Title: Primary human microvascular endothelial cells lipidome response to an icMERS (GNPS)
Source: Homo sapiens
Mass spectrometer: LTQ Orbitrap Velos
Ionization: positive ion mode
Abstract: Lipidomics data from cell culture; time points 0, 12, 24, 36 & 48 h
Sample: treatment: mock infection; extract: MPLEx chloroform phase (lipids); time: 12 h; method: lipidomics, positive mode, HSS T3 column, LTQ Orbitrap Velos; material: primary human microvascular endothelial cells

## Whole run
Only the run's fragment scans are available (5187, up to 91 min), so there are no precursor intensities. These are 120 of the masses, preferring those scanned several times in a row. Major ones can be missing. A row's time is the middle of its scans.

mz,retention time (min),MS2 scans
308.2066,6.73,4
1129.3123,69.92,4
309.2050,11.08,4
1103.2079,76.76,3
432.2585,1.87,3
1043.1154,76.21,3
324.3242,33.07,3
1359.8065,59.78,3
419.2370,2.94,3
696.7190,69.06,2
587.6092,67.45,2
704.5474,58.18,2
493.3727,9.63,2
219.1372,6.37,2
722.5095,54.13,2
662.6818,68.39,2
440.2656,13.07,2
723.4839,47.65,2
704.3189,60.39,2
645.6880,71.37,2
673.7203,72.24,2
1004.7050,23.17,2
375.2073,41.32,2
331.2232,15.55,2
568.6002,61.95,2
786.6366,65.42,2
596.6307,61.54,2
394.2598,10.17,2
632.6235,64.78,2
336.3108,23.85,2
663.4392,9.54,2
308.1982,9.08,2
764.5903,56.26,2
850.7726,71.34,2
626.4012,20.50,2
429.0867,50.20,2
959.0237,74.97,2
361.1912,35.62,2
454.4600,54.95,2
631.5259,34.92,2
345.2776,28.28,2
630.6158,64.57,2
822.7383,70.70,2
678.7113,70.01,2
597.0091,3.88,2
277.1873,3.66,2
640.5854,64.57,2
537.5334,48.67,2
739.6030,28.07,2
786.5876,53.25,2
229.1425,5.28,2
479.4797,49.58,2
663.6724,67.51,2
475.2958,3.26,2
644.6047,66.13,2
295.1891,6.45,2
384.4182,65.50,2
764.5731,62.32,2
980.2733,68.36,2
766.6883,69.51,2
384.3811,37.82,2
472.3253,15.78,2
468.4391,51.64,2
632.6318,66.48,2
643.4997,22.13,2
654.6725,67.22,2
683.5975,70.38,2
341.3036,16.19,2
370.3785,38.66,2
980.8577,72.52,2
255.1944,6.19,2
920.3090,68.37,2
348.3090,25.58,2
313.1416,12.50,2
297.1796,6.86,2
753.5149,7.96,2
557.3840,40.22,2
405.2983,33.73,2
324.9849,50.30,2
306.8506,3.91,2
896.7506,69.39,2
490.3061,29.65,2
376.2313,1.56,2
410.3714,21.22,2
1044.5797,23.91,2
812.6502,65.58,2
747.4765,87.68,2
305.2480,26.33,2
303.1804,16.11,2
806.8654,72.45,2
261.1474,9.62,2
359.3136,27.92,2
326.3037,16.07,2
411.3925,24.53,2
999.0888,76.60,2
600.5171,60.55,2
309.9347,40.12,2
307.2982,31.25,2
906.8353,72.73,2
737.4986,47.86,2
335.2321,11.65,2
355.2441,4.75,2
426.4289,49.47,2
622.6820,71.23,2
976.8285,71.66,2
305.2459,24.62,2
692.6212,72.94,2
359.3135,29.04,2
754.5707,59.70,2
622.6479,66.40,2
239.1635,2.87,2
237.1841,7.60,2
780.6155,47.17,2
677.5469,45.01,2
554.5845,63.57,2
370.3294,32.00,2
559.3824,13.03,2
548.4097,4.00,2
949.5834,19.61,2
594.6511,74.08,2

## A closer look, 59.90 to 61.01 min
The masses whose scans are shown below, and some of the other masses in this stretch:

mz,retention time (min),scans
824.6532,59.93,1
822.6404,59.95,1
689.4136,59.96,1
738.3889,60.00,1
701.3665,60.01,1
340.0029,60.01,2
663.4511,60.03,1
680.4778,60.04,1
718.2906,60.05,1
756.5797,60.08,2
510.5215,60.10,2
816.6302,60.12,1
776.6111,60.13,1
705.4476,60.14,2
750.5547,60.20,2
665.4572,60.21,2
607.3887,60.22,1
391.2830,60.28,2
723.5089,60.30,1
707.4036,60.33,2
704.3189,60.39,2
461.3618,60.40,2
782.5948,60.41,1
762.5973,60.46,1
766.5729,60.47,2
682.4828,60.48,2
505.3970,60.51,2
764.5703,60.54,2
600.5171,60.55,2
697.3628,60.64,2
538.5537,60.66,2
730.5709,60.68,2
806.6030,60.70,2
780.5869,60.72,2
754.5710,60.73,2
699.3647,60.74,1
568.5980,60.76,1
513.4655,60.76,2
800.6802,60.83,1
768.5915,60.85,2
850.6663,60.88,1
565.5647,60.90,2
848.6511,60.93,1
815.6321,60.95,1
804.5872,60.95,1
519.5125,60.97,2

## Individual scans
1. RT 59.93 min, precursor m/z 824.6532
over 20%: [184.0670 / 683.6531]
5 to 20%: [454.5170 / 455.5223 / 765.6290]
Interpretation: Best ion formula, uncertain: C48H91NO7P+. A better scan would help confirm this. Much of the strong signal is not assigned to this ion.

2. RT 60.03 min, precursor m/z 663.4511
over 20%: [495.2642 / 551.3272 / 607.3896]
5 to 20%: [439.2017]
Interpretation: Likely Tris(2,4-di-tert-butylphenyl)phosphate, CC(C)(C)c1ccc(OP(=O)(Oc2ccc(C(C)(C)C)cc2C(C)(C)C)Oc2ccc(C(C)(C)C)cc2C(C)(C)C)c(C(C)(C)C)c1 or a close isomer (C42H63O4P, [M+H]+). Confidence 0.75. Class: Organic phosphoric acids and derivatives.
Ranked candidates for C42H63O4P [M+H]+:
  Tris(2,4-di-tert-butylphenyl)phosphate, CC(C)(C)c1ccc(OP(=O)(Oc2ccc(C(C)(C)C)cc2C(C)(C)C)Oc2ccc(C(C)(C)C)cc2C(C)(C)C)c(C(C)(C)C)c1 0.40
  tris(3,5-ditert-butylphenyl) phosphate, CC(C)(C)c1cc(OP(=O)(Oc2cc(C(C)(C)C)cc(C(C)(C)C)c2)Oc2cc(C(C)(C)C)cc(C(C)(C)C)c2)cc(C(C)(C)C)c1 0.04
  something else 0.56
Peak formulas, by exact mass:
  607.3896 C38H56O4P+ loss of C4H8
  551.3272 C34H48O4P+
  495.2642 C30H40O4P+
  439.2017 C26H32O4P+

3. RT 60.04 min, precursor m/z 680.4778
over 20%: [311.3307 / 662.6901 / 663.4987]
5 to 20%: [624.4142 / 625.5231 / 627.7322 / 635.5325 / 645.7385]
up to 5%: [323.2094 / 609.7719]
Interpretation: The ion is C42H67NO4P+. This ion alone may not settle the call. Much of the strong signal is not assigned to this ion.

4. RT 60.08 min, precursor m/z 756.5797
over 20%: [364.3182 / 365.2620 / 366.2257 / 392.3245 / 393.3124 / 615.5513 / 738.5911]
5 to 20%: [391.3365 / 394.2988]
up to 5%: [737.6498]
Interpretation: Best ion formula, uncertain: C43H81NO7P+. What was isolated is the M+2 isotope of that ion.

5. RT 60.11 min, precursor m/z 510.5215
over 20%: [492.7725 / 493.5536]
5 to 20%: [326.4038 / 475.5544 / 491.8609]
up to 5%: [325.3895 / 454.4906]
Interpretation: Reads as inorganic or metal-containing ion. Confidence 0.80.

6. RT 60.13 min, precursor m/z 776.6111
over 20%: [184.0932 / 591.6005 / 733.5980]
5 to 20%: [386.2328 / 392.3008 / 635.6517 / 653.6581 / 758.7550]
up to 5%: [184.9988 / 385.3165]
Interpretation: Best ion formula, uncertain: C43H87NO8P+. A better scan would help confirm this.

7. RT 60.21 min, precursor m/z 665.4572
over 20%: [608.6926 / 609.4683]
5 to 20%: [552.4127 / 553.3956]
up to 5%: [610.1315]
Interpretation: The ion is C42H64O4P+. What was isolated is the M+2 isotope of that ion.

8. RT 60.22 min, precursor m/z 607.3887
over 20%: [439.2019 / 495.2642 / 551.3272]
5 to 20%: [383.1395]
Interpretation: C38H56O4P+; most likely C38H55O4P as [M+H]+. No structure assigned. Confidence 0.88. Class: Organic phosphoric acids and derivatives.
Ranked candidates for C38H55O4P [M+H]+:
  CC(C)(C)c1ccc(OP(=O)(Oc2ccc(C(C)(C)C)cc2C(C)(C)C)Oc2ccc(C(C)(C)C)cc2C(C)(C)C)cc1 (in silico) 0.16
  (2-tert-butylphenyl) bis(2,4-ditert-butylphenyl) phosphate, CC(C)(C)c1ccc(OP(=O)(Oc2ccccc2C(C)(C)C)Oc2ccc(C(C)(C)C)cc2C(C)(C)C)c(C(C)(C)C)c1 0.04
  something else 0.80
Peak formulas, by exact mass:
  551.3272 C34H48O4P+ loss of C4H8
  495.2642 C30H40O4P+
  439.2019 C26H32O4P+
  383.1395 C22H24O4P+

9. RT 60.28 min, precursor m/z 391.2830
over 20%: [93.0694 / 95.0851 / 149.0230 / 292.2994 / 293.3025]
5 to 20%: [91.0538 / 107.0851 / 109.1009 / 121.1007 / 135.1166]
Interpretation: C24H39O4+; most likely C24H38O4 as [M+H]+. No structure assigned. Confidence 0.75.
Peak formulas, by exact mass:
  149.0230 C8H5O3+
  135.1166 C10H15+
  121.1007 C9H13+
  109.1009 C8H13+
  107.0851 C8H11+
  95.0851 C7H11+
  93.0694 C7H9+
  91.0538 C7H7+

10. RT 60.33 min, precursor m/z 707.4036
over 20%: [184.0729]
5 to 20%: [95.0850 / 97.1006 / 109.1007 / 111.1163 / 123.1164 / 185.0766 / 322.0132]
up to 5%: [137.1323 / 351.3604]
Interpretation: Low-mass fragments fit 123.1164 C9H15+, 111.1163 C8H15+, 109.1007 C8H13+, 97.1006 C7H13+, 95.0850 C7H11+. No formula scored well. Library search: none.

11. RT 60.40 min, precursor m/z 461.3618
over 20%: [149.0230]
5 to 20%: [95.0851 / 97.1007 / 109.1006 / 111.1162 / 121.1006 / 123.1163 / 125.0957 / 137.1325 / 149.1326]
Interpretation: The ion is C29H49O4+. Confidence 0.94.
Peak formulas, by exact mass:
  149.1326 C11H17+
  149.0230 C8H5O3+
  137.1325 C10H17+
  125.0957 C8H13O+
  123.1163 C9H15+
  121.1006 C9H13+
  111.1162 C8H15+
  109.1006 C8H13+
  97.1007 C7H13+
  95.0851 C7H11+

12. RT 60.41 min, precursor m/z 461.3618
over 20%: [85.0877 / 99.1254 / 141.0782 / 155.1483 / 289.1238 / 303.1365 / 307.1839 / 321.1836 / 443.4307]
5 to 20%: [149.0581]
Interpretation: The ion is C29H49O4+. A better scan would help confirm this. Much of the strong signal is not assigned to this ion.

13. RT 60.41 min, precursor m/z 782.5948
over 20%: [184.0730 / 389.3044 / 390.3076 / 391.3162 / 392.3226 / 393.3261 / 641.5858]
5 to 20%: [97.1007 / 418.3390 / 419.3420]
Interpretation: Low-mass fragments fit 97.1007 C7H13+. No formula scored well. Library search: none.

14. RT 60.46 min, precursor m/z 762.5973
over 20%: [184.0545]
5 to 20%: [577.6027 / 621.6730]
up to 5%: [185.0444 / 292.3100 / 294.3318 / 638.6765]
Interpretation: Best ion formula, uncertain: C42H85NO8P+. A better scan would help confirm this. Much of the strong signal is not assigned to this ion.

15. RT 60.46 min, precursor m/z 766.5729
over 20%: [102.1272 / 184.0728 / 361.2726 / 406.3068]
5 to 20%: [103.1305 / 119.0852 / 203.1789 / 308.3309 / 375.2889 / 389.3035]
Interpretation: The ion is C44H81NO7P+. Confidence 1.00. Class: Glycerophospholipids.
Peak formulas, by exact mass:
  406.3068 C21H45NO4P+
  389.3035 C25H41O3+
  375.2889 C24H39O3+
  361.2726 C23H37O3+
  308.3309 C21H42N+
  203.1789 C15H23+
  184.0728 C5H15NO4P+
  119.0852 C9H11+
  102.1272 C6H16N+

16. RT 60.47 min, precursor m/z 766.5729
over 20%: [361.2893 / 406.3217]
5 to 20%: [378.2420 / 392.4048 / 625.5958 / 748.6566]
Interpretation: The ion is C44H81NO7P+. A better scan would help confirm this. Confidence 0.98.
Peak formulas, by exact mass:
  378.2420 C25H32NO2+
  361.2893 C27H37+

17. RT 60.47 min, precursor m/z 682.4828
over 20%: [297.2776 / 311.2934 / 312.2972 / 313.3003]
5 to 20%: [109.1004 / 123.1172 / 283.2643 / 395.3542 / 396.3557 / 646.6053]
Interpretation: Low-mass fragments fit 123.1172 C9H15+, 109.1004 C8H13+. No formula scored well. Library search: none.

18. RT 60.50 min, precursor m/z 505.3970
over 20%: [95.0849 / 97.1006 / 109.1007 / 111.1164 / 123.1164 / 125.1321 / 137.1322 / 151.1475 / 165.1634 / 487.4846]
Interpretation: Low-mass fragments fit 165.1634 C12H21+, 151.1475 C11H19+, 137.1322 C10H17+, 125.1321 C9H17+, 123.1164 C9H15+, 111.1164 C8H15+, 109.1007 C8H13+, 97.1006 C7H13+, 95.0849 C7H11+. No formula scored well. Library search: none.

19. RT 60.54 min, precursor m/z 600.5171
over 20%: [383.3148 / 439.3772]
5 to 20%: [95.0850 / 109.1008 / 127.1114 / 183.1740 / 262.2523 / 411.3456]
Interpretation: Level 3: TG 32:0 | C35H66O6 | [M+NH4]+.
Peak formulas, by exact mass:
  439.3772 C27H51O4+
  411.3456 C25H47O4+
  383.3148 C23H43O4+
  262.2523 C18H32N+
  183.1740 C12H23O+
  127.1114 C8H15O+
  109.1008 C8H13+
  95.0850 C7H11+

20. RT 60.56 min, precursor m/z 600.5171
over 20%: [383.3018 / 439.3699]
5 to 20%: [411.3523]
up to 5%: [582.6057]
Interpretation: The ion is C35H70NO6+. Confidence 1.00. Class: Glycerolipids.

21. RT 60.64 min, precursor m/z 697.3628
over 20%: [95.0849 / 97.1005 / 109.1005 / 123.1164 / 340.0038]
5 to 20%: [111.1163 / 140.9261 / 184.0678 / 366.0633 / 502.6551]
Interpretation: Low-mass fragments fit 123.1164 C9H15+, 111.1163 C8H15+, 109.1005 C8H13+, 97.1005 C7H13+, 95.0849 C7H11+. No formula scored well. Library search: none.

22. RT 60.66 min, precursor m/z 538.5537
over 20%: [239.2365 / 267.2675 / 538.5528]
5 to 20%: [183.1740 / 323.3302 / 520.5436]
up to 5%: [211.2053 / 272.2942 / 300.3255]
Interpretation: The ion is C35H72NO2+. Confidence 0.93.
Peak formulas, by exact mass:
  538.5528 C35H72NO2+ precursor
  520.5436 C35H70NO+ loss of H2O
  323.3302 C22H43O+
  267.2675 C18H35O+
  239.2365 C16H31O+
  183.1740 C12H23O+

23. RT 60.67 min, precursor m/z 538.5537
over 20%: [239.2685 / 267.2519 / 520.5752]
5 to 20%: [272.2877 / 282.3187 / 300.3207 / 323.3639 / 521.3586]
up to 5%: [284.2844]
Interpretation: Best ion formula, uncertain: C35H72NO2+. Much of the strong signal is not assigned to this ion.

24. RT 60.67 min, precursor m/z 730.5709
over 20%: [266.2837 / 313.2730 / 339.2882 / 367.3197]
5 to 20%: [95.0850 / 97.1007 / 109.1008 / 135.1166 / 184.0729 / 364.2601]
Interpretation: The ion is C41H81NO7P+. Confidence 0.99.
Peak formulas, by exact mass:
  367.3197 C23H43O3+
  364.2601 C18H39NO4P+
  339.2882 C21H39O3+
  313.2730 C19H37O3+
  266.2837 C18H36N+
  184.0729 C5H15NO4P+
  135.1166 C10H15+
  109.1008 C8H13+
  97.1007 C7H13+
  95.0850 C7H11+

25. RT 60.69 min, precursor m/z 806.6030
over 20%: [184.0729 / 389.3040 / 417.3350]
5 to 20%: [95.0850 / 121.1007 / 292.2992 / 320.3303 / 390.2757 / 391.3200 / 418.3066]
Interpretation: The ion is C47H85NO7P+. Confidence 0.97. Class: Glycerophospholipids.
Peak formulas, by exact mass:
  418.3066 C22H45NO4P+
  417.3350 C27H45O3+
  391.3200 C25H43O3+
  390.2757 C20H41NO4P+
  389.3040 C25H41O3+
  320.3303 C22H42N+
  292.2992 C20H38N+
  184.0729 C5H15NO4P+
  121.1007 C9H13+
  95.0850 C7H11+

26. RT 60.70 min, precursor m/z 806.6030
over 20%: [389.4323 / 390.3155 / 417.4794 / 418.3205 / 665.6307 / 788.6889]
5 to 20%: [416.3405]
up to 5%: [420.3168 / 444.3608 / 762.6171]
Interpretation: Best ion formula, uncertain: C47H85NO7P+. Confidence 0.58.
Peak formulas, by exact mass:
  444.3608 C25H51NO3P+
  390.3155 C28H40N+

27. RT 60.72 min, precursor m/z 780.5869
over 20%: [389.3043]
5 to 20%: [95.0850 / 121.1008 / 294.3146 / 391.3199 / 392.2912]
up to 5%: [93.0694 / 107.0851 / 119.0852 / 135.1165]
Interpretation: The ion is C45H83NO7P+. Confidence 1.00. Class: Glycerophospholipids.
Peak formulas, by exact mass:
  392.2912 C20H43NO4P+
  391.3199 C25H43O3+
  389.3043 C25H41O3+
  294.3146 C20H40N+
  121.1008 C9H13+
  95.0850 C7H11+
  93.0694 C7H9+

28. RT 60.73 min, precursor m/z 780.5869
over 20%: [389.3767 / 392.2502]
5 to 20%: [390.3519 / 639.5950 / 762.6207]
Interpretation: Best ion formula, uncertain: C45H83NO7P+.
Peak formulas, by exact mass:
  389.3767 C27H49O+

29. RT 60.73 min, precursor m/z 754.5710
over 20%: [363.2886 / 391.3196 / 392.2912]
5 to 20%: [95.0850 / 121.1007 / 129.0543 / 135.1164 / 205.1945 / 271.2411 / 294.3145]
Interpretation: The ion is C43H81NO7P+. Confidence 1.00.
Peak formulas, by exact mass:
  392.2912 C20H43NO4P+
  391.3196 C25H43O3+
  363.2886 C23H39O3+
  294.3145 C20H40N+
  271.2411 C20H31+
  205.1945 C15H25+
  135.1164 C10H15+
  129.0543 C6H9O3+
  121.1007 C9H13+
  95.0850 C7H11+

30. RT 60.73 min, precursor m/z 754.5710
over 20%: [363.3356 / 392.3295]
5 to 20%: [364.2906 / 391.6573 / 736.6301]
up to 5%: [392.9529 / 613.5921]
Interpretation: Best ion formula, uncertain: C43H81NO7P+. Confidence 0.72.

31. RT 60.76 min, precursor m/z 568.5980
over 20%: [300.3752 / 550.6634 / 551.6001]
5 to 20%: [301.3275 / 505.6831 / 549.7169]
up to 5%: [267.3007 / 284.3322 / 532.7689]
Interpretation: Reads as inorganic or metal-containing ion. Confidence 0.65.

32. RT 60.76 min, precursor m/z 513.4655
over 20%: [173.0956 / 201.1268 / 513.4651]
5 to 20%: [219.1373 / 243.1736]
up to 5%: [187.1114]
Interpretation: Candidate ion formulas, none certain: C35H61O2+ 0.89. The first would be C35H60O2 as [M+H]+. If C35H61O2+: assigned product ions: 243.1736 C17H23O+, 219.1373 C14H19O2+, 201.1268 C14H17O+, 173.0956 C12H13O+. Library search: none.

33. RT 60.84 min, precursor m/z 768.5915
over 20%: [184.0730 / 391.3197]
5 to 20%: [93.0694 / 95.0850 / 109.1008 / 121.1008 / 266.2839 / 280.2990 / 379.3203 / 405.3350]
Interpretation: ether phosphatidylcholine; PC O-36:4; C44H82NO7P; [M+H]+.
Peak formulas, by exact mass:
  405.3350 C26H45O3+
  391.3197 C25H43O3+
  379.3203 C24H43O3+
  280.2990 C19H38N+
  266.2839 C18H36N+
  184.0730 C5H15NO4P+
  121.1008 C9H13+
  109.1008 C8H13+
  95.0850 C7H11+
  93.0694 C7H9+

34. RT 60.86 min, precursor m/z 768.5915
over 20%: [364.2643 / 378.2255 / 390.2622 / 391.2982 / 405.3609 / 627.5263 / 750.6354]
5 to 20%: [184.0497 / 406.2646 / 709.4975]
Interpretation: Best ion formula, uncertain: C44H83NO7P+. A better scan would help confirm this.

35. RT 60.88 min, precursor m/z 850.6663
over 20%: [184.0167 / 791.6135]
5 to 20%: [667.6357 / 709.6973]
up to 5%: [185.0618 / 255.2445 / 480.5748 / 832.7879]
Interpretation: Best ion formula, uncertain: C50H93NO7P+. A better scan would help confirm this.

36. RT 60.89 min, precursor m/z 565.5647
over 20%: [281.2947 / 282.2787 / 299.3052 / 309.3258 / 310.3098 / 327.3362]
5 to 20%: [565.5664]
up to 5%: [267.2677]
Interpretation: Likely N-[2-(hexadecanoylamino)ethyl]octadecanamide, CCCCCCCCCCCCCCCCCC(=O)NCCNC(=O)CCCCCCCCCCCCCCC or a close isomer (C36H72N2O2, [M+H]+). Confidence 0.73. Class: Fatty Acyls.
Peak formulas, by exact mass:
  565.5664 C36H73N2O2+ precursor
  327.3362 C20H43N2O+
  310.3098 C20H40NO+
  309.3258 C20H41N2+
  299.3052 C18H39N2O+
  282.2787 C18H36NO+
  281.2947 C18H37N2+

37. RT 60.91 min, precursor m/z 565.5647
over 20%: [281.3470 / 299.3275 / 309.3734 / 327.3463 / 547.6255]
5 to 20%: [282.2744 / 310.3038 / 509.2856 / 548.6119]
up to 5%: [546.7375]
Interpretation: The ion is C36H73N2O2+. A better scan would help confirm this. Much of the strong signal is not assigned to this ion.

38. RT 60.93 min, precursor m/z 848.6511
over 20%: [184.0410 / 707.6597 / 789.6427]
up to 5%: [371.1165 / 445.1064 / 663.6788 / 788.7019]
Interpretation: Best ion formula, uncertain: C50H91NO7P+. A better scan would help confirm this.

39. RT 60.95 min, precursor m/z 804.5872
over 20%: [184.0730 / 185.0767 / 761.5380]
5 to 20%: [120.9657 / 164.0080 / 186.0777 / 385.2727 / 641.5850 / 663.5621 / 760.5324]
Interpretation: The ion is C47H83NO7P+. Confidence 0.98. Class: Glycerophospholipids.
Peak formulas, by exact mass:
  641.5850 C43H77O3+
  385.2727 C25H37O3+
  184.0730 C5H15NO4P+

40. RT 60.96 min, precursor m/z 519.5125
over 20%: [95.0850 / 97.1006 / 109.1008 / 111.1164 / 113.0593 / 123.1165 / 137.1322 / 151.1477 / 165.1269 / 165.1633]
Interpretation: Best ion formula, uncertain: C35H67O2+. Confidence 0.81.
Peak formulas, by exact mass:
  165.1633 C12H21+
  165.1269 C11H17O+
  151.1477 C11H19+
  137.1322 C10H17+
  123.1165 C9H15+
  113.0593 C6H9O2+
  111.1164 C8H15+
  109.1008 C8H13+
  97.1006 C7H13+
  95.0850 C7H11+

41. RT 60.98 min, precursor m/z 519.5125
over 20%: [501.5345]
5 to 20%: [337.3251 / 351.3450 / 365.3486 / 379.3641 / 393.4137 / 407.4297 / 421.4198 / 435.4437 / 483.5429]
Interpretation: Best ion formula, uncertain: C35H67O2+. A better scan would help confirm this. Much of the strong signal is not assigned to this ion.

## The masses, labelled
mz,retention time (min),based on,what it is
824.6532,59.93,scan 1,tentatively C48H91NO7P+ (the spectrum may be mixed)
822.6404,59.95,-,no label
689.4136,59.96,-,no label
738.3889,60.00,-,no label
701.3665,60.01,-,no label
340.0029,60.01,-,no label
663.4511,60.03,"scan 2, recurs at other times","likely Tris(2,4-di-tert-butylphenyl)phosphate or an isomer, C42H63O4P [M+H]+, usually a lab contaminant (perhaps background, or a peak's tail)"
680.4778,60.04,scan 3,probably C42H67NO4P+ (the spectrum may be mixed)
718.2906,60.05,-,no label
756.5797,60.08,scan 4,perhaps an isotope peak of C43H81NO7P+
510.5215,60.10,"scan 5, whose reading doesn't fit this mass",no label
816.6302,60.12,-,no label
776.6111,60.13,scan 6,tentatively C43H87NO8P+
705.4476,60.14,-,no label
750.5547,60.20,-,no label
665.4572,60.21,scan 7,perhaps an isotope peak of C42H64O4P+
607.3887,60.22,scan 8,probably C38H55O4P [M+H]+
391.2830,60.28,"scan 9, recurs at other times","probably C24H38O4 [M+H]+ (perhaps background, or a peak's tail)"
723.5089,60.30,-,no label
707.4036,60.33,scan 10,no label
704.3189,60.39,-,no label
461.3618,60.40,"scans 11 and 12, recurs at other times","C29H49O4+ (perhaps background, or a peak's tail)"
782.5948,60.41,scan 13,no label
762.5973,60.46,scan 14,tentatively C42H85NO8P+ (the spectrum may be mixed)
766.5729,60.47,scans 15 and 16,C44H81NO7P+
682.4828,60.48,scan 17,no label
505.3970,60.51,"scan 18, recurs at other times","no label (perhaps background, or a peak's tail)"
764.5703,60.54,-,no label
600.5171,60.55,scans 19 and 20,"TG 32:0, C35H66O6 [M+NH4]+"
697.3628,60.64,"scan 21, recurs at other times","no label (perhaps background, or a peak's tail)"
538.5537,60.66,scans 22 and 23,C35H72NO2+
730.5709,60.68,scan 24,C41H81NO7P+
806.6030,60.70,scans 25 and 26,C47H85NO7P+
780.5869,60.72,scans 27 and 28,C45H83NO7P+
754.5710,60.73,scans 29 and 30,C43H81NO7P+
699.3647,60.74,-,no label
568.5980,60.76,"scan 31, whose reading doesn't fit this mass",no label
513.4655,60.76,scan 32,no label
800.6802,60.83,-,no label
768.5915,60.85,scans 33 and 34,"PC O-36:4, C44H82NO7P [M+H]+"
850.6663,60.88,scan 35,tentatively C50H93NO7P+
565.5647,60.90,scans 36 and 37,"likely N-[2-(hexadecanoylamino)ethyl]octadecanamide or an isomer, C36H72N2O2 [M+H]+, usually a lab contaminant"
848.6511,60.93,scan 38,tentatively C50H91NO7P+
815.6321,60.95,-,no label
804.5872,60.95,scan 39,C47H83NO7P+
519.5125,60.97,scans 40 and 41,tentatively C35H67O2+